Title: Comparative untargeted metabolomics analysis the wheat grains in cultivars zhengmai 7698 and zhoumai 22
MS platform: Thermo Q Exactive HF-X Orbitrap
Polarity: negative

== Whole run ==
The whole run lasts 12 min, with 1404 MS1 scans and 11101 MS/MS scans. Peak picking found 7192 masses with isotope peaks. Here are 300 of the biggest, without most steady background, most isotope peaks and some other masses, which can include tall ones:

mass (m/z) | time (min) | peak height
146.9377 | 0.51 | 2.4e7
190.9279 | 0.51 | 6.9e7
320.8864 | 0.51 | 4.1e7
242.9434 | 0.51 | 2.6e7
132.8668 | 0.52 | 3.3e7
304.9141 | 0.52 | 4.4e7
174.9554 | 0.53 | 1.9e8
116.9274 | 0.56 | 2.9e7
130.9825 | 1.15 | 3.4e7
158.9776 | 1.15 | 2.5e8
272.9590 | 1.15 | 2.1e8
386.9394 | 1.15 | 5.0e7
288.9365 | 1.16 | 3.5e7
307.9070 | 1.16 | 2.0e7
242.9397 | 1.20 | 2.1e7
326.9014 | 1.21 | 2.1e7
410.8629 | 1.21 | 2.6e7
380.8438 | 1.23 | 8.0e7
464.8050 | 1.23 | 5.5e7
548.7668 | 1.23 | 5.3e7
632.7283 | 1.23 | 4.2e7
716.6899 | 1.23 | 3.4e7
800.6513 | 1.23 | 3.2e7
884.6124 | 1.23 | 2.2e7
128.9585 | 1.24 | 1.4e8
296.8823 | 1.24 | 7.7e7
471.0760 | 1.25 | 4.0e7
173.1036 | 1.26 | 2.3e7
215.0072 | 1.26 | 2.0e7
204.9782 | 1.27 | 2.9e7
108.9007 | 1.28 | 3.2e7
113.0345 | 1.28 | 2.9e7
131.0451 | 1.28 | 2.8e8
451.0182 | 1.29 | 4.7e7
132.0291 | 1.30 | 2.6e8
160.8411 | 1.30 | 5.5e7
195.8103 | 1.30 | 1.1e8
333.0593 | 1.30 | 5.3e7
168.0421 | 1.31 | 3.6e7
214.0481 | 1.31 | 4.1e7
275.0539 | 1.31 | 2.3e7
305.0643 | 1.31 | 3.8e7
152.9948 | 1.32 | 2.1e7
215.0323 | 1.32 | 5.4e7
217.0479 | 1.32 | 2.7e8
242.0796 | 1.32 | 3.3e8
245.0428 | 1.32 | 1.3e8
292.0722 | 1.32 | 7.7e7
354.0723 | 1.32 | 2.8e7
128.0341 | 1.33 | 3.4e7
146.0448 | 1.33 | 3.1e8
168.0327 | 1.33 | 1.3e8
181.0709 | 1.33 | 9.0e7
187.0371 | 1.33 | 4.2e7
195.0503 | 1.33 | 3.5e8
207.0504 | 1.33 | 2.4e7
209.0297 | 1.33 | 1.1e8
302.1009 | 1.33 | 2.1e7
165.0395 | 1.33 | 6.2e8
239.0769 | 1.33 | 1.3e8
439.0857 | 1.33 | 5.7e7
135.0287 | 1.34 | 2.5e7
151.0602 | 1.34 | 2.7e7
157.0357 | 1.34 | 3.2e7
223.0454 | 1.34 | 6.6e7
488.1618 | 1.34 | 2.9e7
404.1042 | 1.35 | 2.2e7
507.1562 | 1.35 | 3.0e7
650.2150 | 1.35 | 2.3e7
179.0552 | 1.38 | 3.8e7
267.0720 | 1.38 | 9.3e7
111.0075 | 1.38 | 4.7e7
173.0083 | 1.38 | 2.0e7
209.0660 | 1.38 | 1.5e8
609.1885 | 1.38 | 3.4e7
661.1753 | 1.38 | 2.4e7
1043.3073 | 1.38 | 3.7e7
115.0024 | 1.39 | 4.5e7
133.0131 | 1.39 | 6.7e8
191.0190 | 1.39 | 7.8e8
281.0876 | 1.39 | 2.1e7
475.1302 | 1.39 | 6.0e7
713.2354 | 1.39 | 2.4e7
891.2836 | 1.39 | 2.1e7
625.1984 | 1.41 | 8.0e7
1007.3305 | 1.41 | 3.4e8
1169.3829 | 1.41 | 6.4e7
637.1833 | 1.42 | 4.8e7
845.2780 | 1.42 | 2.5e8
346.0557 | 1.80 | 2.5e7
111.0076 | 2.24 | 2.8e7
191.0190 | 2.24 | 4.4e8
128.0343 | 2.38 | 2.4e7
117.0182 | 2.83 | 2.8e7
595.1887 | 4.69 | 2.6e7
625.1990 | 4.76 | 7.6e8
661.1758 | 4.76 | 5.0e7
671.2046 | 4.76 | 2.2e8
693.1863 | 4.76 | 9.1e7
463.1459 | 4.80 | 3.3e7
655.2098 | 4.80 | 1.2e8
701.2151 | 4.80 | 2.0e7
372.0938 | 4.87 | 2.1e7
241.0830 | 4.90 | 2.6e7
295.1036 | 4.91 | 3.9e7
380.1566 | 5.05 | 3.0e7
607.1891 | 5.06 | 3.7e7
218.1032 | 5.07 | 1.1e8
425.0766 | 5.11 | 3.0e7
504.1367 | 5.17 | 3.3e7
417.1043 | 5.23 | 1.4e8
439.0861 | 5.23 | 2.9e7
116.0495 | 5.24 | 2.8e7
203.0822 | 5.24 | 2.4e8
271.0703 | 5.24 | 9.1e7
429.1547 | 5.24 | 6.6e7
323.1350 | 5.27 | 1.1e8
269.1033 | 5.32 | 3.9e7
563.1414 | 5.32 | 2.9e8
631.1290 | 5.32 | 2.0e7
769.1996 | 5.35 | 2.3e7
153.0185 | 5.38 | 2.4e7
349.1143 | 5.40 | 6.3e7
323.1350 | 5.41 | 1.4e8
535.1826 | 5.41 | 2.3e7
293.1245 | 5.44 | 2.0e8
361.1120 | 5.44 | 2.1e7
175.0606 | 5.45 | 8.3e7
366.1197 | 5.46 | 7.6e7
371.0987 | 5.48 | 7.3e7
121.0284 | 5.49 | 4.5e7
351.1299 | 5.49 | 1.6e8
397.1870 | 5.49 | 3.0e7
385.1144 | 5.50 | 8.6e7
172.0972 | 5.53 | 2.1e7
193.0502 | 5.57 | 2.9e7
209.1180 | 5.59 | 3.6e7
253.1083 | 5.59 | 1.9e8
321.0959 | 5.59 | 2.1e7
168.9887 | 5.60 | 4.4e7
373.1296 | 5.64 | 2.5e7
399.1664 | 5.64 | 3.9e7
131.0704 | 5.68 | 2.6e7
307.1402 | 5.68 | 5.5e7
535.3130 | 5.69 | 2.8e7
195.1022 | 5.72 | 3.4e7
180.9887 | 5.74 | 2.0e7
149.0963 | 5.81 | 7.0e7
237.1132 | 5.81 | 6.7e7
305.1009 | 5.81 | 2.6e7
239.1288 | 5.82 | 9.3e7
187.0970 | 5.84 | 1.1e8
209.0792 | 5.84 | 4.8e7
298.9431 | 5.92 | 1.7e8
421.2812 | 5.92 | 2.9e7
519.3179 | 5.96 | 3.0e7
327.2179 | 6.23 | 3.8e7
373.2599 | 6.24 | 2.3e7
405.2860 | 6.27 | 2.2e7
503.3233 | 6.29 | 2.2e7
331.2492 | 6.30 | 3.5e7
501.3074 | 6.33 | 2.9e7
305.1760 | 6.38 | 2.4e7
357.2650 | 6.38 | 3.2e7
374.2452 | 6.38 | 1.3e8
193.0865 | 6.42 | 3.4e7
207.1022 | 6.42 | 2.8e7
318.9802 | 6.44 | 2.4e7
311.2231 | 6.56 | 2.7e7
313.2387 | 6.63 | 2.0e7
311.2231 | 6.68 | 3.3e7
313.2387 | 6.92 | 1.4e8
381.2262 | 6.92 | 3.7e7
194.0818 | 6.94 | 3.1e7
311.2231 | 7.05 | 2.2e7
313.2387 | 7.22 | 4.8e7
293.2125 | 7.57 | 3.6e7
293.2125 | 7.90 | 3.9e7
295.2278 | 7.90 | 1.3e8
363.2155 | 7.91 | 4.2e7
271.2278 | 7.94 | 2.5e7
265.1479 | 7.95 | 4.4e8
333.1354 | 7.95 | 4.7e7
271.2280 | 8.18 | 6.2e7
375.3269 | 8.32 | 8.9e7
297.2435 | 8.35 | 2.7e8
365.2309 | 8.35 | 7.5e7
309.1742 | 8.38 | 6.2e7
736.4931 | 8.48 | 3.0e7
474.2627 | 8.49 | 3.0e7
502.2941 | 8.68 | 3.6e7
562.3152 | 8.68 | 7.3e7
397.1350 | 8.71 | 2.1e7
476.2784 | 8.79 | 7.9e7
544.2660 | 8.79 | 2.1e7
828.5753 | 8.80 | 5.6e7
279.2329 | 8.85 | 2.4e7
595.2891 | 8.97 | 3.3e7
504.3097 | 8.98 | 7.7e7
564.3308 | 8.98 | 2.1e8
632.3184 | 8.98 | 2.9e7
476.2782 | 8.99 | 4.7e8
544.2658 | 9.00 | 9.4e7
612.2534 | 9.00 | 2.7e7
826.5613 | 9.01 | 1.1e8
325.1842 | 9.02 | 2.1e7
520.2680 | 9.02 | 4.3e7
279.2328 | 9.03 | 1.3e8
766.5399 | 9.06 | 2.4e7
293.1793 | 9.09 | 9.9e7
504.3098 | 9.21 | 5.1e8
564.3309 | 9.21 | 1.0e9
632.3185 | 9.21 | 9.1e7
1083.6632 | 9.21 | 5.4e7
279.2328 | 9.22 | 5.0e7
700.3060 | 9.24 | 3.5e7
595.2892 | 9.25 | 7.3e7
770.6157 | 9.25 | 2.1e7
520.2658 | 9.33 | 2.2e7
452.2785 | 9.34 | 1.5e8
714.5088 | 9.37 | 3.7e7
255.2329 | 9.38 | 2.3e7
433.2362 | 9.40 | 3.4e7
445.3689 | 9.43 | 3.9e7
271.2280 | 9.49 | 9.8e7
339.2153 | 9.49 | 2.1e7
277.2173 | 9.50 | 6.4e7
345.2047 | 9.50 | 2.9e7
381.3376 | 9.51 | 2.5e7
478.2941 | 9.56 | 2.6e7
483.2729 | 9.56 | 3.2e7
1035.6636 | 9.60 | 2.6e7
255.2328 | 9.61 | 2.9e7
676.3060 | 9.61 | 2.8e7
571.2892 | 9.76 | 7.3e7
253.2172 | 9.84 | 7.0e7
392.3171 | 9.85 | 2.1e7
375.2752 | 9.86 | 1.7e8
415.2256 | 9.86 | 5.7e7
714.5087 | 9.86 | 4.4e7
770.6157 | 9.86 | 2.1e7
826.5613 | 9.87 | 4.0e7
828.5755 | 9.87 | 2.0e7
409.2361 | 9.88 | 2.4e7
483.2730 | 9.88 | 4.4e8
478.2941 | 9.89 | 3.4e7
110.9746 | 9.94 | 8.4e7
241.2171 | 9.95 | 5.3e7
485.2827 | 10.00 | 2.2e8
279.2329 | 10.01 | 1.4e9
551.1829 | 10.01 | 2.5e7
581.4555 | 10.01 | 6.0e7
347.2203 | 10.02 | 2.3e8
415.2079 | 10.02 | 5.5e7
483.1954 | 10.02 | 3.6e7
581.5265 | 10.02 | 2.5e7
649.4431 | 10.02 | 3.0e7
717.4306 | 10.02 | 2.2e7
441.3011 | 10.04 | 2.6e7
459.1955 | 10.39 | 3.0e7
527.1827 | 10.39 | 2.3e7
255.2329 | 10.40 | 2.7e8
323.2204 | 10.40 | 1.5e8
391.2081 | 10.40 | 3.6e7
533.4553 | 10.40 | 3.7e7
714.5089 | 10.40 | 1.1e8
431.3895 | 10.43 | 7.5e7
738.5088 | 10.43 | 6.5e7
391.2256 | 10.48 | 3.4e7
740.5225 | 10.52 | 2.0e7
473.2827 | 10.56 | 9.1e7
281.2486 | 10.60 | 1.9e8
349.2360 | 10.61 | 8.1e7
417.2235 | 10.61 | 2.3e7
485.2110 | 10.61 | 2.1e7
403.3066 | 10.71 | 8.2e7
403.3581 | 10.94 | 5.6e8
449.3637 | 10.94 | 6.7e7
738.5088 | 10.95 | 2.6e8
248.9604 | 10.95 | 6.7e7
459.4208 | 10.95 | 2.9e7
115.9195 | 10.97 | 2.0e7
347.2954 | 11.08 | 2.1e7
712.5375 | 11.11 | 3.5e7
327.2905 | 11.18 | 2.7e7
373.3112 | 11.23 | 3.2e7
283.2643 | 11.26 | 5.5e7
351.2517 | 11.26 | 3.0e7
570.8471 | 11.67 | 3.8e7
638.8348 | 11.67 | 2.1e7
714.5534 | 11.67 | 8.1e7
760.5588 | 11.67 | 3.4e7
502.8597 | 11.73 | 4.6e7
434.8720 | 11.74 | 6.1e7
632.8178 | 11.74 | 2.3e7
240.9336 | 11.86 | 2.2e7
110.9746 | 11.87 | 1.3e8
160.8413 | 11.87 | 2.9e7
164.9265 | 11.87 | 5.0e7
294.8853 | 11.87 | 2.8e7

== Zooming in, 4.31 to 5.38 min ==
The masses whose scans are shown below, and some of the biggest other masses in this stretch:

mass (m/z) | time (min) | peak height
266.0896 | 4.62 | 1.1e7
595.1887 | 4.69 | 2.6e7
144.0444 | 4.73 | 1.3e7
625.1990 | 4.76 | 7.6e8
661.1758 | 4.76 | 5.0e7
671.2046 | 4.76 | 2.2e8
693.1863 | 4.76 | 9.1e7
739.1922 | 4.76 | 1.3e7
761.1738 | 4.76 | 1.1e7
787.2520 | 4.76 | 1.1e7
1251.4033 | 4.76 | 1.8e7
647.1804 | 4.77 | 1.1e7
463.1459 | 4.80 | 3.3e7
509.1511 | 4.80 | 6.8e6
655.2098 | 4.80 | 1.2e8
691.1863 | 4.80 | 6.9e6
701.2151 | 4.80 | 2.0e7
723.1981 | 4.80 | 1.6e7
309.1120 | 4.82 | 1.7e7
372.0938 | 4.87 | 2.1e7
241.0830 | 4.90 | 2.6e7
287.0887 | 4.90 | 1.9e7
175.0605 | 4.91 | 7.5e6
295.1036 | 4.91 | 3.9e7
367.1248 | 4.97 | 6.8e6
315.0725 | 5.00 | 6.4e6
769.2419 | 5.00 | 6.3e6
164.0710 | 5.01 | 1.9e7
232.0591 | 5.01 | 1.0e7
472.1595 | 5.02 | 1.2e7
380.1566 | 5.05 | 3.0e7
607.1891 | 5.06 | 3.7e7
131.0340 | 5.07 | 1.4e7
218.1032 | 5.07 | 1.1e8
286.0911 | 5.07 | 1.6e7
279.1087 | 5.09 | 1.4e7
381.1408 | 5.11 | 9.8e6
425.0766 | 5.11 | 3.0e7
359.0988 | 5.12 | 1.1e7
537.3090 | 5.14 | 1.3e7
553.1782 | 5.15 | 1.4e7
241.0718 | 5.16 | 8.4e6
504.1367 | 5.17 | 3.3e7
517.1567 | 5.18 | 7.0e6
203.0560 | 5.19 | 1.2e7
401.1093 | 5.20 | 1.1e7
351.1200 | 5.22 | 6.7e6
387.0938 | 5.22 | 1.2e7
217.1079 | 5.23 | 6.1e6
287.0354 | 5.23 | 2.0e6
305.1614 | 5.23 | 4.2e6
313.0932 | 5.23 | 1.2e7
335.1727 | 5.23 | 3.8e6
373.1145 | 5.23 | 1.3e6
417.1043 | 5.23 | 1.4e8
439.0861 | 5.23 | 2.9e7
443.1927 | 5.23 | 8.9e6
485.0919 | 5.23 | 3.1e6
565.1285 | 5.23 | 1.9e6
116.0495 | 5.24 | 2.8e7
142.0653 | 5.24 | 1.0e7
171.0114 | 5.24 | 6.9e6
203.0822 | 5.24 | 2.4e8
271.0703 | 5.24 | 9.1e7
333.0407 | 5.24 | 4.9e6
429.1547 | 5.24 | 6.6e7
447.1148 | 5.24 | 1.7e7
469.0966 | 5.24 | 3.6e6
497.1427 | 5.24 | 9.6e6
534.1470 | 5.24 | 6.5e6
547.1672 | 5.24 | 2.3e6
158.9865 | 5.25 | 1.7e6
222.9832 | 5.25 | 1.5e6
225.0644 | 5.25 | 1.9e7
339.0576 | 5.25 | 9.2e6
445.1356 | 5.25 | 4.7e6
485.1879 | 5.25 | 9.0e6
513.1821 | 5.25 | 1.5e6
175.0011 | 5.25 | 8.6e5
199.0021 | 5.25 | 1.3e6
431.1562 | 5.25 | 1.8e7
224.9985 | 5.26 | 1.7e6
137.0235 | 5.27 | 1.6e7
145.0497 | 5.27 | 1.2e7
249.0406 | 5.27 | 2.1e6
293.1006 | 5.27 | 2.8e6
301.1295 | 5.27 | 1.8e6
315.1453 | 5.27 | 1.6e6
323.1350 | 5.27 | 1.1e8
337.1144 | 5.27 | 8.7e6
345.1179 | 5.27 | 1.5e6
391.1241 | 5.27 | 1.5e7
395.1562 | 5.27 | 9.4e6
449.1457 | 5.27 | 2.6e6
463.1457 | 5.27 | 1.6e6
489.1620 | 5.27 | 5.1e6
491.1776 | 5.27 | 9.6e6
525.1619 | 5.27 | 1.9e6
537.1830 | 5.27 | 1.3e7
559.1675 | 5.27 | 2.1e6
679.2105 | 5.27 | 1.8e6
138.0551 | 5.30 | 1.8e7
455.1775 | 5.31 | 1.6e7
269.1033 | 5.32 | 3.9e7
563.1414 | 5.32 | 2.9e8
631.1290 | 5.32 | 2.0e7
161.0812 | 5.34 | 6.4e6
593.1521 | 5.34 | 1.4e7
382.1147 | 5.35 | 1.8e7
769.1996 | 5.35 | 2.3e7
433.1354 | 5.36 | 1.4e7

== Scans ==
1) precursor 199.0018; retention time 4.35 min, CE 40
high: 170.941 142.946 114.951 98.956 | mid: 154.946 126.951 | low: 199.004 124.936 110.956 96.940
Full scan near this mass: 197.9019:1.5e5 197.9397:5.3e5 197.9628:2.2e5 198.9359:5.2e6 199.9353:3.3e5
Reads as inorganic or metal-containing ion. Confidence 0.80. The spectrum may be mixed.

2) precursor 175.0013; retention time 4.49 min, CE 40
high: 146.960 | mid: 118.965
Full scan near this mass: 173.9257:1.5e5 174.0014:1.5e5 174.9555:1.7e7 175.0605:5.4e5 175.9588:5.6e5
Reads as inorganic or metal-containing ion. Confidence 0.80. The spectrum may be mixed.

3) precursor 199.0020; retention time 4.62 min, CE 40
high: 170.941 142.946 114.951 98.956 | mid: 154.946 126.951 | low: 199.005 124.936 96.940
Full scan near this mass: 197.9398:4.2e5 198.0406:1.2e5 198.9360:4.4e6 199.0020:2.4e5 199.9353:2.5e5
Reads as inorganic or metal-containing ion. Confidence 0.80. The spectrum may be mixed.

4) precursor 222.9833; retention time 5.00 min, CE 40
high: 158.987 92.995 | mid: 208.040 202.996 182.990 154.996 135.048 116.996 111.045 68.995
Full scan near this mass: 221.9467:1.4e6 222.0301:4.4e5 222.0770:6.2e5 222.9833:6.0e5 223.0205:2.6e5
Likely formula C5H2F6O3 ([M-H]-, ion C5HF6O3-). Confidence 0.78. The spectrum may be mixed.
Peak assignments: m/z 158.987 C4F5O- | m/z 92.995 C3F3- | m/z 68.995 CF3-
Chance of each structure for C5H2F6O3 [M-H]-: 2-carbonofluoridoyl-3,3,4,4,4-pentafluorobutanoic acid, O=C(O)C(C(=O)F)C(F)(F)C(F)(F)F: 0.09 | 4,4-bis(trifluoromethyl)-1,3-dioxolan-2-one, O=C1OCC(C(F)(F)F)(C(F)(F)F)O1: 0.07 | 4,5,5-trifluoro-4-(trifluoromethyl)-1,3-dioxan-2-one, O=C1OCC(F)(F)C(F)(C(F)(F)F)O1: 0.06 | none of these: 0.78

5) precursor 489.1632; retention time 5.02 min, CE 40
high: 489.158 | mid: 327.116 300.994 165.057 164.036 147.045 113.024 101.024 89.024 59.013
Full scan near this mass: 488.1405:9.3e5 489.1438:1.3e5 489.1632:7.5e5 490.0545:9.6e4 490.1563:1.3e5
Losses from the precursor: C12H20O10 to 165.057.

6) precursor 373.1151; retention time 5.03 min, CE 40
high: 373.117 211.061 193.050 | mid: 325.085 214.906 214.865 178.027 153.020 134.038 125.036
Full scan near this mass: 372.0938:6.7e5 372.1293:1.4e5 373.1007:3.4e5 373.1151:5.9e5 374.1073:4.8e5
Losses from the precursor: C6H10O5 to 211.061, C6H12O6 to 193.050. The spectrum may be mixed.

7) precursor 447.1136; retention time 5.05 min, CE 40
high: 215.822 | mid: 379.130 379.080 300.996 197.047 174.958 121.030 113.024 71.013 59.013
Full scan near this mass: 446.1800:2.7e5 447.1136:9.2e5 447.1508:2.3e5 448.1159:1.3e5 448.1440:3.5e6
Not annotated.

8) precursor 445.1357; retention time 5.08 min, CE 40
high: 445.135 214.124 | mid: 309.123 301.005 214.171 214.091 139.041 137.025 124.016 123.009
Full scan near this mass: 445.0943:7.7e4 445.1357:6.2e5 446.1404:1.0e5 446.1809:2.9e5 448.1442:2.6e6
Not annotated.

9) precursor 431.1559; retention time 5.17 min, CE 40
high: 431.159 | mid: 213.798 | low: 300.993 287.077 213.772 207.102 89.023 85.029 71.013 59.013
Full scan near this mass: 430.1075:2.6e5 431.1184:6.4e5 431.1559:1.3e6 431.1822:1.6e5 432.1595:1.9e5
Unassigned.

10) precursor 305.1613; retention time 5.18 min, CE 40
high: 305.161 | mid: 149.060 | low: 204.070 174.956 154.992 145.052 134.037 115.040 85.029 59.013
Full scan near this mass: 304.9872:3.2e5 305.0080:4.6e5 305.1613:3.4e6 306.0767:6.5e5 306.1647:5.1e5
No confident match or formula.

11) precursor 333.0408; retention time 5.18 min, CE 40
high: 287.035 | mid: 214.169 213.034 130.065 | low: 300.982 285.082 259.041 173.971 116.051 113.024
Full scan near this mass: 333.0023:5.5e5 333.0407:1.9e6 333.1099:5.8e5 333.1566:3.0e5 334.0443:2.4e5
No confident match or formula. The spectrum may be mixed.

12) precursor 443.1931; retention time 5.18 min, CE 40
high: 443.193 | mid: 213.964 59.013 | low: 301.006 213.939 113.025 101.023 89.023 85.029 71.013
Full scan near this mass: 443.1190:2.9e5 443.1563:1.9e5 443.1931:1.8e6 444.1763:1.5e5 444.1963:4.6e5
Unknown.

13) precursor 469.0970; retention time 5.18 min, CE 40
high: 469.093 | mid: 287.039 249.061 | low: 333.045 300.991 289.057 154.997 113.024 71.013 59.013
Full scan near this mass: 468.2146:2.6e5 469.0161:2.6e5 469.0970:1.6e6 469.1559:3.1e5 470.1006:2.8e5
Unassigned.

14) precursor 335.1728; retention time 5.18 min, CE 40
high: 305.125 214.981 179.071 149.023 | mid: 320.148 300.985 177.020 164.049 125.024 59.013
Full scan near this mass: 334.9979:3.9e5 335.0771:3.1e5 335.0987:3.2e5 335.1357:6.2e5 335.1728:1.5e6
Unassigned. The spectrum may be mixed.

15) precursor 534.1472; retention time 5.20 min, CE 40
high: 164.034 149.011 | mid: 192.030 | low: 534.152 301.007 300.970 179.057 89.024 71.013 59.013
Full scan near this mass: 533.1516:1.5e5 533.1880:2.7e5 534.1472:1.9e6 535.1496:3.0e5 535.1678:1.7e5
Composition C21H28NO15-; not identified further. Confidence 1.00. Class: Benzoxazines.
Peak assignments: m/z 164.034 C8H6NO3- | m/z 89.024 C3H5O3- | m/z 71.013 C3H3O2- | m/z 59.013 C2H3O2-

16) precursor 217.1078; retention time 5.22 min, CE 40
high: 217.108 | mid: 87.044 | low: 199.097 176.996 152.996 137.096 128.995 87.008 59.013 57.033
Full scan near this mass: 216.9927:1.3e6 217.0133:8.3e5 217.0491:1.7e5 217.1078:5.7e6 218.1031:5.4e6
Composition C10H17O5-; not identified further. Confidence 0.95.
Peak assignments: m/z 217.108 C10H17O5- (precursor) | m/z 199.097 C10H15O4- | m/z 137.096 C9H13O- | m/z 87.044 C4H7O2- | m/z 87.008 C3H3O3- | m/z 59.013 C2H3O2- | m/z 57.033 C3H5O-

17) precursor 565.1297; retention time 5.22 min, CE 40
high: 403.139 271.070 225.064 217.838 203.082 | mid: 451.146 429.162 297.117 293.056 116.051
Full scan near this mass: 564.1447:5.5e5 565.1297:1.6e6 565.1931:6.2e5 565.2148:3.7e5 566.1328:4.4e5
Tentative formulas, best first: C16H31N4O14P2- 0.17.

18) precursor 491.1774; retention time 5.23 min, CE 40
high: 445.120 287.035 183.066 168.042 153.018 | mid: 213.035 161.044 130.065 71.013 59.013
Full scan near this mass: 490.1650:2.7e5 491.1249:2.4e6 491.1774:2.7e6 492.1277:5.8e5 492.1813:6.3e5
Likely formula C21H32O13 ([M-H]-, ion C21H31O13-). Confidence 0.95.
Peak assignments: m/z 183.066 C9H11O4- | m/z 168.042 C8H8O4-• | m/z 161.044 C6H9O5- | m/z 153.018 C7H5O4- | m/z 71.013 C3H3O2- | m/z 59.013 C2H3O2-
Chance of each structure for C21H32O13 [M-H]-: COc1cc(OC2OC(CO)C(O)C(O)C2OC2OC(C)C(O)C(O)C2O)cc(OC)c1OC: 0.10 | none of these: 0.90

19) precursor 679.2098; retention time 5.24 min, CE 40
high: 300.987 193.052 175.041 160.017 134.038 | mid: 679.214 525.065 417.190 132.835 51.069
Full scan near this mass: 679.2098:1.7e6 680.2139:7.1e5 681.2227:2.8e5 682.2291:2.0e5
Best ion formula, uncertain: C28H39O19-. A better scan would help confirm this.

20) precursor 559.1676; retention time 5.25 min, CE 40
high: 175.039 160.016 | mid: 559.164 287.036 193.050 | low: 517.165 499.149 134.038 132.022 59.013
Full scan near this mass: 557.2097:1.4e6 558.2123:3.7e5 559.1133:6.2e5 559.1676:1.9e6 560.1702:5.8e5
Likely formula C24H32O15 ([M-H]-, ion C24H31O15-). Confidence 0.99. Class: Cinnamic acids and derivatives.
Peak assignments: m/z 559.164 C24H31O15- (precursor) | m/z 175.039 C10H7O3- | m/z 59.013 C2H3O2-

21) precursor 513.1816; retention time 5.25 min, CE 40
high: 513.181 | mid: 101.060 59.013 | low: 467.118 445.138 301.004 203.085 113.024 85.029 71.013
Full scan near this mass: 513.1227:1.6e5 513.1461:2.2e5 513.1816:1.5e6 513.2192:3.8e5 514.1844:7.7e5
No annotation.

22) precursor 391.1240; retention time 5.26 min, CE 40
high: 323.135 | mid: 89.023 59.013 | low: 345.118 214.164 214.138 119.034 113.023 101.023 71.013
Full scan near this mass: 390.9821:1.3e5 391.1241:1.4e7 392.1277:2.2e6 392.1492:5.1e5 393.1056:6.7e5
Best ion formula, uncertain: C14H24NaO11-. This ion alone may not settle the call.

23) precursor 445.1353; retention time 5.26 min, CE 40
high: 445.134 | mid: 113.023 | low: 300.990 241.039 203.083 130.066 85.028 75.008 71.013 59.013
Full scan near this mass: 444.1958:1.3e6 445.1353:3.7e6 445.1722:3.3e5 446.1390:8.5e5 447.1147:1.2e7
Best ion formula, uncertain: C19H25O12-. A better scan would help confirm this. Confidence 0.86.
Peak assignments: m/z 445.134 C19H25O12- (precursor) | m/z 113.023 C5H5O3- | m/z 85.028 C4H5O2- | m/z 75.008 C2H3O3- | m/z 71.013 C3H3O2- | m/z 59.013 C2H3O2-

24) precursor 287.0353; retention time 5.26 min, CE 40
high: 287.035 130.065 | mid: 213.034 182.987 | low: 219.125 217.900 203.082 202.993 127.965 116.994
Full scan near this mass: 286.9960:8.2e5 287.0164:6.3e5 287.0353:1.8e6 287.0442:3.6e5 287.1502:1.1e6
Losses from the precursor: C2H2O3 to 213.034. The spectrum may be mixed.

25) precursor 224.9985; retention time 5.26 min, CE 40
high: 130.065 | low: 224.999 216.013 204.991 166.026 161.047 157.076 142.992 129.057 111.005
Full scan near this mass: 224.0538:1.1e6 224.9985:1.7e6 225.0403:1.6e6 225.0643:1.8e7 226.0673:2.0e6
Not annotated. The spectrum may be mixed.

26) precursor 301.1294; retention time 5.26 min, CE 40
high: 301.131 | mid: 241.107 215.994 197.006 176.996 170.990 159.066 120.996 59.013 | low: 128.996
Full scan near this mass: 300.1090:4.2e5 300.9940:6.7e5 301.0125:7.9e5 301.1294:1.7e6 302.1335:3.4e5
Losses from the precursor: C2H4O2 to 241.107. The spectrum may be mixed.

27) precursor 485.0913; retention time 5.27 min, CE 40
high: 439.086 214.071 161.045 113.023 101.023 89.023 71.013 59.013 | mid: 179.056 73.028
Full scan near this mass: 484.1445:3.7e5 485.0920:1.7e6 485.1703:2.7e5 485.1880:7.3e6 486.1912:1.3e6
Best ion formula, uncertain: C18H22NaO14-. This ion alone may not settle the call. Confidence 0.88. The spectrum may be mixed.
Peak assignments: m/z 179.056 C6H11O6- | m/z 161.045 C6H9O5- | m/z 113.023 C5H5O3- | m/z 101.023 C4H5O3- | m/z 89.023 C3H5O3- | m/z 73.028 C3H5O2- | m/z 71.013 C3H3O2- | m/z 59.013 C2H3O2-

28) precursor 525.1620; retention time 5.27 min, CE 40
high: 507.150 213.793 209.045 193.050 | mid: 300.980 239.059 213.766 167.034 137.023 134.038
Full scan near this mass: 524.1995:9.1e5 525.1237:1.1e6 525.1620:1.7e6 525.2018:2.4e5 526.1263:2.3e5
Composition C24H29O13-; not identified further. A better scan would help confirm this.

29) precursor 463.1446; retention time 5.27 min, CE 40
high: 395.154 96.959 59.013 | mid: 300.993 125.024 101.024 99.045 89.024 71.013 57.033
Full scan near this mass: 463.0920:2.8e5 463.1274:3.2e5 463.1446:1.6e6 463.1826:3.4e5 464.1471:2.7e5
Composition C19H27O13-; not identified further. A better scan would help confirm this. Confidence 0.95.
Peak assignments: m/z 125.024 C6H5O3- | m/z 101.024 C4H5O3- | m/z 99.045 C5H7O2- | m/z 89.024 C3H5O3- | m/z 71.013 C3H3O2- | m/z 59.013 C2H3O2- | m/z 57.033 C3H5O-

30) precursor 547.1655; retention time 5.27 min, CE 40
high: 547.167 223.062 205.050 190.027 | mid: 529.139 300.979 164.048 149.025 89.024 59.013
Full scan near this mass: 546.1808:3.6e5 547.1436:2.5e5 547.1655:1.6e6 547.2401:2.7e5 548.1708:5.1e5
Tentative formulas, best first: C28H27N4O6S- 0.09.

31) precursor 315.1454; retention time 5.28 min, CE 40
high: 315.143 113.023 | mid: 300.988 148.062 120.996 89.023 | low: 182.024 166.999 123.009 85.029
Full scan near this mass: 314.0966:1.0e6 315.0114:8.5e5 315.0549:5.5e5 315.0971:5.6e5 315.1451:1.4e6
Unknown. The spectrum may be mixed.

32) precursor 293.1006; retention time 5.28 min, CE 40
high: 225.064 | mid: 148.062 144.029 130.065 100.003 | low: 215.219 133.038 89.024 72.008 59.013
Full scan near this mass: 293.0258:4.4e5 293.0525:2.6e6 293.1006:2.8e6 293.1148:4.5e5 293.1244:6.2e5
Best ion formula, uncertain: C11H13N6O4-. Confidence 0.55. The spectrum may be mixed.
Peak assignments: m/z 148.062 C6H6N5- | m/z 144.029 C5H6NO4- | m/z 100.003 C3H2NO3- | m/z 89.024 C3H5O3- | m/z 72.008 C2H2NO2- | m/z 59.013 C2H3O2-

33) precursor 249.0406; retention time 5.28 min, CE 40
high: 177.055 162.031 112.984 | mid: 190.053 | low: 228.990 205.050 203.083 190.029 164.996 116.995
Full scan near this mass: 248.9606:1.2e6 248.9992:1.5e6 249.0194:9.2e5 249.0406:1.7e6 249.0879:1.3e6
Likely formula C12H10O6 ([M-H]-, ion C12H9O6-). The spectrum may be mixed.

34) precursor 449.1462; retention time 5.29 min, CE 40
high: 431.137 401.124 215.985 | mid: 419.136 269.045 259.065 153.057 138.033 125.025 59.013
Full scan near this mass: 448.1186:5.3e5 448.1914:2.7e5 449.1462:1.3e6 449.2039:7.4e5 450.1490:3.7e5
Best ion formula, uncertain: C22H25O10-. The call may need more than this one scan.

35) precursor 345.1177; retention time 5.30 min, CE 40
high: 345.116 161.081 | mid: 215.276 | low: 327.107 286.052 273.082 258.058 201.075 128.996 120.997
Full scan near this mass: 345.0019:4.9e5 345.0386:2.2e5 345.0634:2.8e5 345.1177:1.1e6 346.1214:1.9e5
Best ion formula, uncertain: C13H22NaO9-. This ion alone may not settle the call. The spectrum may be mixed.

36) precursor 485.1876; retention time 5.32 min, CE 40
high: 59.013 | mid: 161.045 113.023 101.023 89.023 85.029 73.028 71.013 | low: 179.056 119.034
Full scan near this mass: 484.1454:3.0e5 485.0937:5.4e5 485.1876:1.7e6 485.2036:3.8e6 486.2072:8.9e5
Composition C19H33O14-; not identified further. Confidence 0.99.
Peak assignments: m/z 161.045 C6H9O5- | m/z 119.034 C4H7O4- | m/z 113.023 C5H5O3- | m/z 101.023 C4H5O3- | m/z 89.023 C3H5O3- | m/z 85.029 C4H5O2- | m/z 73.028 C3H5O2- | m/z 71.013 C3H3O2- | m/z 59.013 C2H3O2-

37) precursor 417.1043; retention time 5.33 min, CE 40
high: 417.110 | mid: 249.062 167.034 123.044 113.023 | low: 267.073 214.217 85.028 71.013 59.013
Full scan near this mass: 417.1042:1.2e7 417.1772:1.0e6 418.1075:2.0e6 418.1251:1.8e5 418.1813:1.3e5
Tentative formulas, best first: C18H17N4O8- 0.14.

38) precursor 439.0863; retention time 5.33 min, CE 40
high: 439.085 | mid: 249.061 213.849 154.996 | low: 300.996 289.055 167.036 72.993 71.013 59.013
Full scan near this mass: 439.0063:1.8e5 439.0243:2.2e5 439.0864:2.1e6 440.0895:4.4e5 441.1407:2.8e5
No confident match or formula.

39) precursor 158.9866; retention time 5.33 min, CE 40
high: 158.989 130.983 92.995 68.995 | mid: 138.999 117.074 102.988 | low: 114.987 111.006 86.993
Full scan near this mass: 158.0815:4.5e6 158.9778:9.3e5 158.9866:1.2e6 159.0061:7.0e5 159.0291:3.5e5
Unknown. The spectrum may be mixed.

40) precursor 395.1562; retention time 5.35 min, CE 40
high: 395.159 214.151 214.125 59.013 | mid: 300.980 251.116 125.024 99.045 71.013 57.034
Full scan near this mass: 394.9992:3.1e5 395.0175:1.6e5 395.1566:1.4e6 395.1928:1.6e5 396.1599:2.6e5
No confident match or formula.

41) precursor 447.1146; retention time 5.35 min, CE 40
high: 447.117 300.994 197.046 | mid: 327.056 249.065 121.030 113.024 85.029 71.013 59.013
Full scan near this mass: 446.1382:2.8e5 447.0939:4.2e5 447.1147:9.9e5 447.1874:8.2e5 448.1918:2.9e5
Not annotated. The spectrum may be mixed.

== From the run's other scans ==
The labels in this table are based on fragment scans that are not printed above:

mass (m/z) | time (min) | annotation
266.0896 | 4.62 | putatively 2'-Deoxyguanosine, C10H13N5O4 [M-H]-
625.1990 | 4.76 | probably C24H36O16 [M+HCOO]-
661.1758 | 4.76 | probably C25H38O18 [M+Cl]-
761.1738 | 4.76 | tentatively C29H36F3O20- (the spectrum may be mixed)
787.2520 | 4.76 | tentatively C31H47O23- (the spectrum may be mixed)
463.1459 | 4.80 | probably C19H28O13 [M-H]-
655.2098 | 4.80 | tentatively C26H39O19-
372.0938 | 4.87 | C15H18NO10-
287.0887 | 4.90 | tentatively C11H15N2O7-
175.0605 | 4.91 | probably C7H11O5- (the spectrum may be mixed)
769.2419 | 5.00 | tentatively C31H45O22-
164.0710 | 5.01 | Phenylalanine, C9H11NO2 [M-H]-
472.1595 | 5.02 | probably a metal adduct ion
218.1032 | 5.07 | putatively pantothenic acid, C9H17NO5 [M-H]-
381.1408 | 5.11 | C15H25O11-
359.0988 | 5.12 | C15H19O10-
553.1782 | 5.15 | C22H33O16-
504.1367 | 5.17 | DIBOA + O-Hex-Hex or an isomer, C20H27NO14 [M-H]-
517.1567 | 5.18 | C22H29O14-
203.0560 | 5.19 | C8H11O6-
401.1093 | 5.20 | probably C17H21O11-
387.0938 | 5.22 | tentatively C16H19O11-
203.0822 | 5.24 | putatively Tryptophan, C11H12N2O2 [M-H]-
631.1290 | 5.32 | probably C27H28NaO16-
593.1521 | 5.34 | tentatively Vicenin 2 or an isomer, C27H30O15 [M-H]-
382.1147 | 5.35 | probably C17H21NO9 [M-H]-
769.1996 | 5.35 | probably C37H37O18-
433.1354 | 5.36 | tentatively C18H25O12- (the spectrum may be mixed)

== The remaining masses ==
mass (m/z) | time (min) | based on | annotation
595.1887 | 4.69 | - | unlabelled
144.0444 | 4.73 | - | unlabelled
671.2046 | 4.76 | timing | probably [M+HCOO]- of the molecule that gives 661.1758 (C25H38O18)
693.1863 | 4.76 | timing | probably [M+HCOO+HCOONa]- of the molecule that gives 625.1990 (C24H36O16)
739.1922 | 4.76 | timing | probably [M+CF3COO]- of the molecule that gives 661.1758 (C25H38O18)
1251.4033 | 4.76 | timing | probably [2M-H]- of the molecule that gives 661.1758 (C25H38O18)
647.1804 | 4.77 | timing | probably [M-H+HCOONa]- of the molecule that gives 625.1990 (C24H36O16)
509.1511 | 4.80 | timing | probably [M+HCOO]- of the molecule that gives 463.1459 (C19H28O13)
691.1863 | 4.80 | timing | probably [M+Cl]- of the molecule that gives 655.2098 (tentatively C26H40O19)
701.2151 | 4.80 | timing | probably [M+HCOO]- of the molecule that gives 655.2098 (tentatively C26H40O19)
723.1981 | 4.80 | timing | probably [M-H+HCOONa]- of the molecule that gives 655.2098 (tentatively C26H40O19)
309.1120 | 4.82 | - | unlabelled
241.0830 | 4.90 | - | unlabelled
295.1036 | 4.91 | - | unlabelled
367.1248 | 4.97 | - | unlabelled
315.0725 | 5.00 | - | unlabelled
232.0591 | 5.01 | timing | probably [M-H+HCOONa]- of the molecule that gives 164.0710 (Phenylalanine)
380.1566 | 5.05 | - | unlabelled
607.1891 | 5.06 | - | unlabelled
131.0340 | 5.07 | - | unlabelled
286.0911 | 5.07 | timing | probably [M-H+HCOONa]- of the molecule that gives 218.1032 (putatively pantothenic acid)
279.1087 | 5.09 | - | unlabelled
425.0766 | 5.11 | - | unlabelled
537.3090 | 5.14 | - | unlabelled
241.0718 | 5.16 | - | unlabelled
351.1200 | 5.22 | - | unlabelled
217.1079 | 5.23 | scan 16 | C10H17O5-
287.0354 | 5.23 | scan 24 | unlabelled
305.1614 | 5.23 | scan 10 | unlabelled
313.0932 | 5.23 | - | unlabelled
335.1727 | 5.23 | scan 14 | unlabelled
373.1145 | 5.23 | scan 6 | unlabelled
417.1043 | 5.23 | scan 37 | unlabelled
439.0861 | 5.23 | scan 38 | unlabelled
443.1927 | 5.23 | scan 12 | unlabelled
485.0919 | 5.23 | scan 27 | tentatively C18H22NaO14- (the spectrum may be mixed)
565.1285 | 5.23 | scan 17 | unlabelled
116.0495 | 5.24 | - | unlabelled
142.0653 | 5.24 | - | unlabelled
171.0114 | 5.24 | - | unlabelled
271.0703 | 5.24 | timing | probably [M-H+HCOONa]- of the molecule that gives 203.0822 (putatively Tryptophan)
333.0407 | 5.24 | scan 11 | unlabelled
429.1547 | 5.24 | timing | probably [2M+Na-2H]- of the molecule that gives 203.0822 (putatively Tryptophan)
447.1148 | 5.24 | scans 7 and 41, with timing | probably [M+HCOO]- of the molecule that gives 401.1093 (C17H22O11)
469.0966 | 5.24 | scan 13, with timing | probably [M-H+HCOONa]- of the molecule that gives 401.1093 (C17H22O11)
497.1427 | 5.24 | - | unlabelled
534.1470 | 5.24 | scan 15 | C21H28NO15-
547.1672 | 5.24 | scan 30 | unlabelled
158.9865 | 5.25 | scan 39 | unlabelled
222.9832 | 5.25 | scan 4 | probably C5H2F6O3 [M-H]- (the spectrum may be mixed)
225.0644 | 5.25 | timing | probably [M+Na-2H]- of the molecule that gives 203.0822 (putatively Tryptophan)
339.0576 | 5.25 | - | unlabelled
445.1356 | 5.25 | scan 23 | tentatively C19H25O12-
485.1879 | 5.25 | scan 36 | C19H33O14-
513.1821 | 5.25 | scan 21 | unlabelled
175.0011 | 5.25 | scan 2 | probably an inorganic or metal-containing ion
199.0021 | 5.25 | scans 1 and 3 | probably an inorganic or metal-containing ion
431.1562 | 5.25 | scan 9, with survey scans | probably an isotope peak of 429.1547
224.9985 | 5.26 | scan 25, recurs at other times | unlabelled (perhaps background, or a peak's tail)
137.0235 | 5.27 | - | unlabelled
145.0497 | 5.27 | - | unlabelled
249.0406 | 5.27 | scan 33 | probably C12H10O6 [M-H]- (the spectrum may be mixed)
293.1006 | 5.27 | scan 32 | tentatively C11H13N6O4- (the spectrum may be mixed)
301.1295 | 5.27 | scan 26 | unlabelled
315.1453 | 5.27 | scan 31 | unlabelled
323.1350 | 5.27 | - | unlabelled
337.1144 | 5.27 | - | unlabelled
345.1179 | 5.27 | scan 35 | tentatively C13H22NaO9- (the spectrum may be mixed)
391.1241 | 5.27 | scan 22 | tentatively C14H24NaO11-
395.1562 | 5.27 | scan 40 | unlabelled
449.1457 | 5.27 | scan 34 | tentatively C22H25O10-
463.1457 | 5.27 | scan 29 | probably C19H27O13-
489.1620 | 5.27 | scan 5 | unlabelled
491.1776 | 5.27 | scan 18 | probably C21H32O13 [M-H]-
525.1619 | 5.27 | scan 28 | probably C24H29O13-
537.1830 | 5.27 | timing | probably [M+HCOO]- of the molecule that gives 491.1776 (C21H32O13)
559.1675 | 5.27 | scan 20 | probably C24H32O15 [M-H]-
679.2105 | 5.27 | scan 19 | tentatively C28H39O19-
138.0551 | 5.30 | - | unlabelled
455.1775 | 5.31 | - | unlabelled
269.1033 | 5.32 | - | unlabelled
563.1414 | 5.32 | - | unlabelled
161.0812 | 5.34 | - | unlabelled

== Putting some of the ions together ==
- At 4.76 min, 3 masses probably come from one molecule, C24H36O16: 625.1990 [M+HCOO]-, 647.1804 [M-H+HCOONa]- and 693.1863 [M+HCOO+HCOONa]-.
- At 4.76 min, 4 masses probably come from one molecule, C25H38O18: 661.1758 [M+Cl]-, 671.2046 [M+HCOO]-, 739.1922 [M+CF3COO]- and 1251.4033 [2M-H]-.
- At 4.80 min, 2 masses probably come from one molecule, C19H28O13: 463.1459 [M-H]- and 509.1511 [M+HCOO]-.
- At 4.80 min, 4 masses probably come from one molecule, C26H40O19: 655.2098 [M-H]-, 701.2151 [M+HCOO]-, 691.1863 [M+Cl]- and 723.1981 [M-H+HCOONa]-.
- At 5.01 min, 2 masses probably come from one molecule, Phenylalanine (C9H11NO2): 164.0710 [M-H]- and 232.0591 [M-H+HCOONa]-.
- At 5.07 min, 2 masses probably come from one molecule, putatively pantothenic acid (C9H17NO5): 218.1032 [M-H]- and 286.0911 [M-H+HCOONa]-.
- At 5.20 min, 3 masses probably come from one molecule, C17H22O11: 401.1093 [M-H]-, 447.1148 [M+HCOO]- and 469.0966 [M-H+HCOONa]-.
- At 5.24 min, 4 masses probably come from one molecule, putatively Tryptophan (C11H12N2O2): 203.0822 [M-H]-, 225.0644 [M+Na-2H]-, 271.0703 [M-H+HCOONa]- and 429.1547 [2M+Na-2H]-.
- At 5.27 min, 2 masses probably come from one molecule, C21H32O13: 491.1776 [M-H]- and 537.1830 [M+HCOO]-.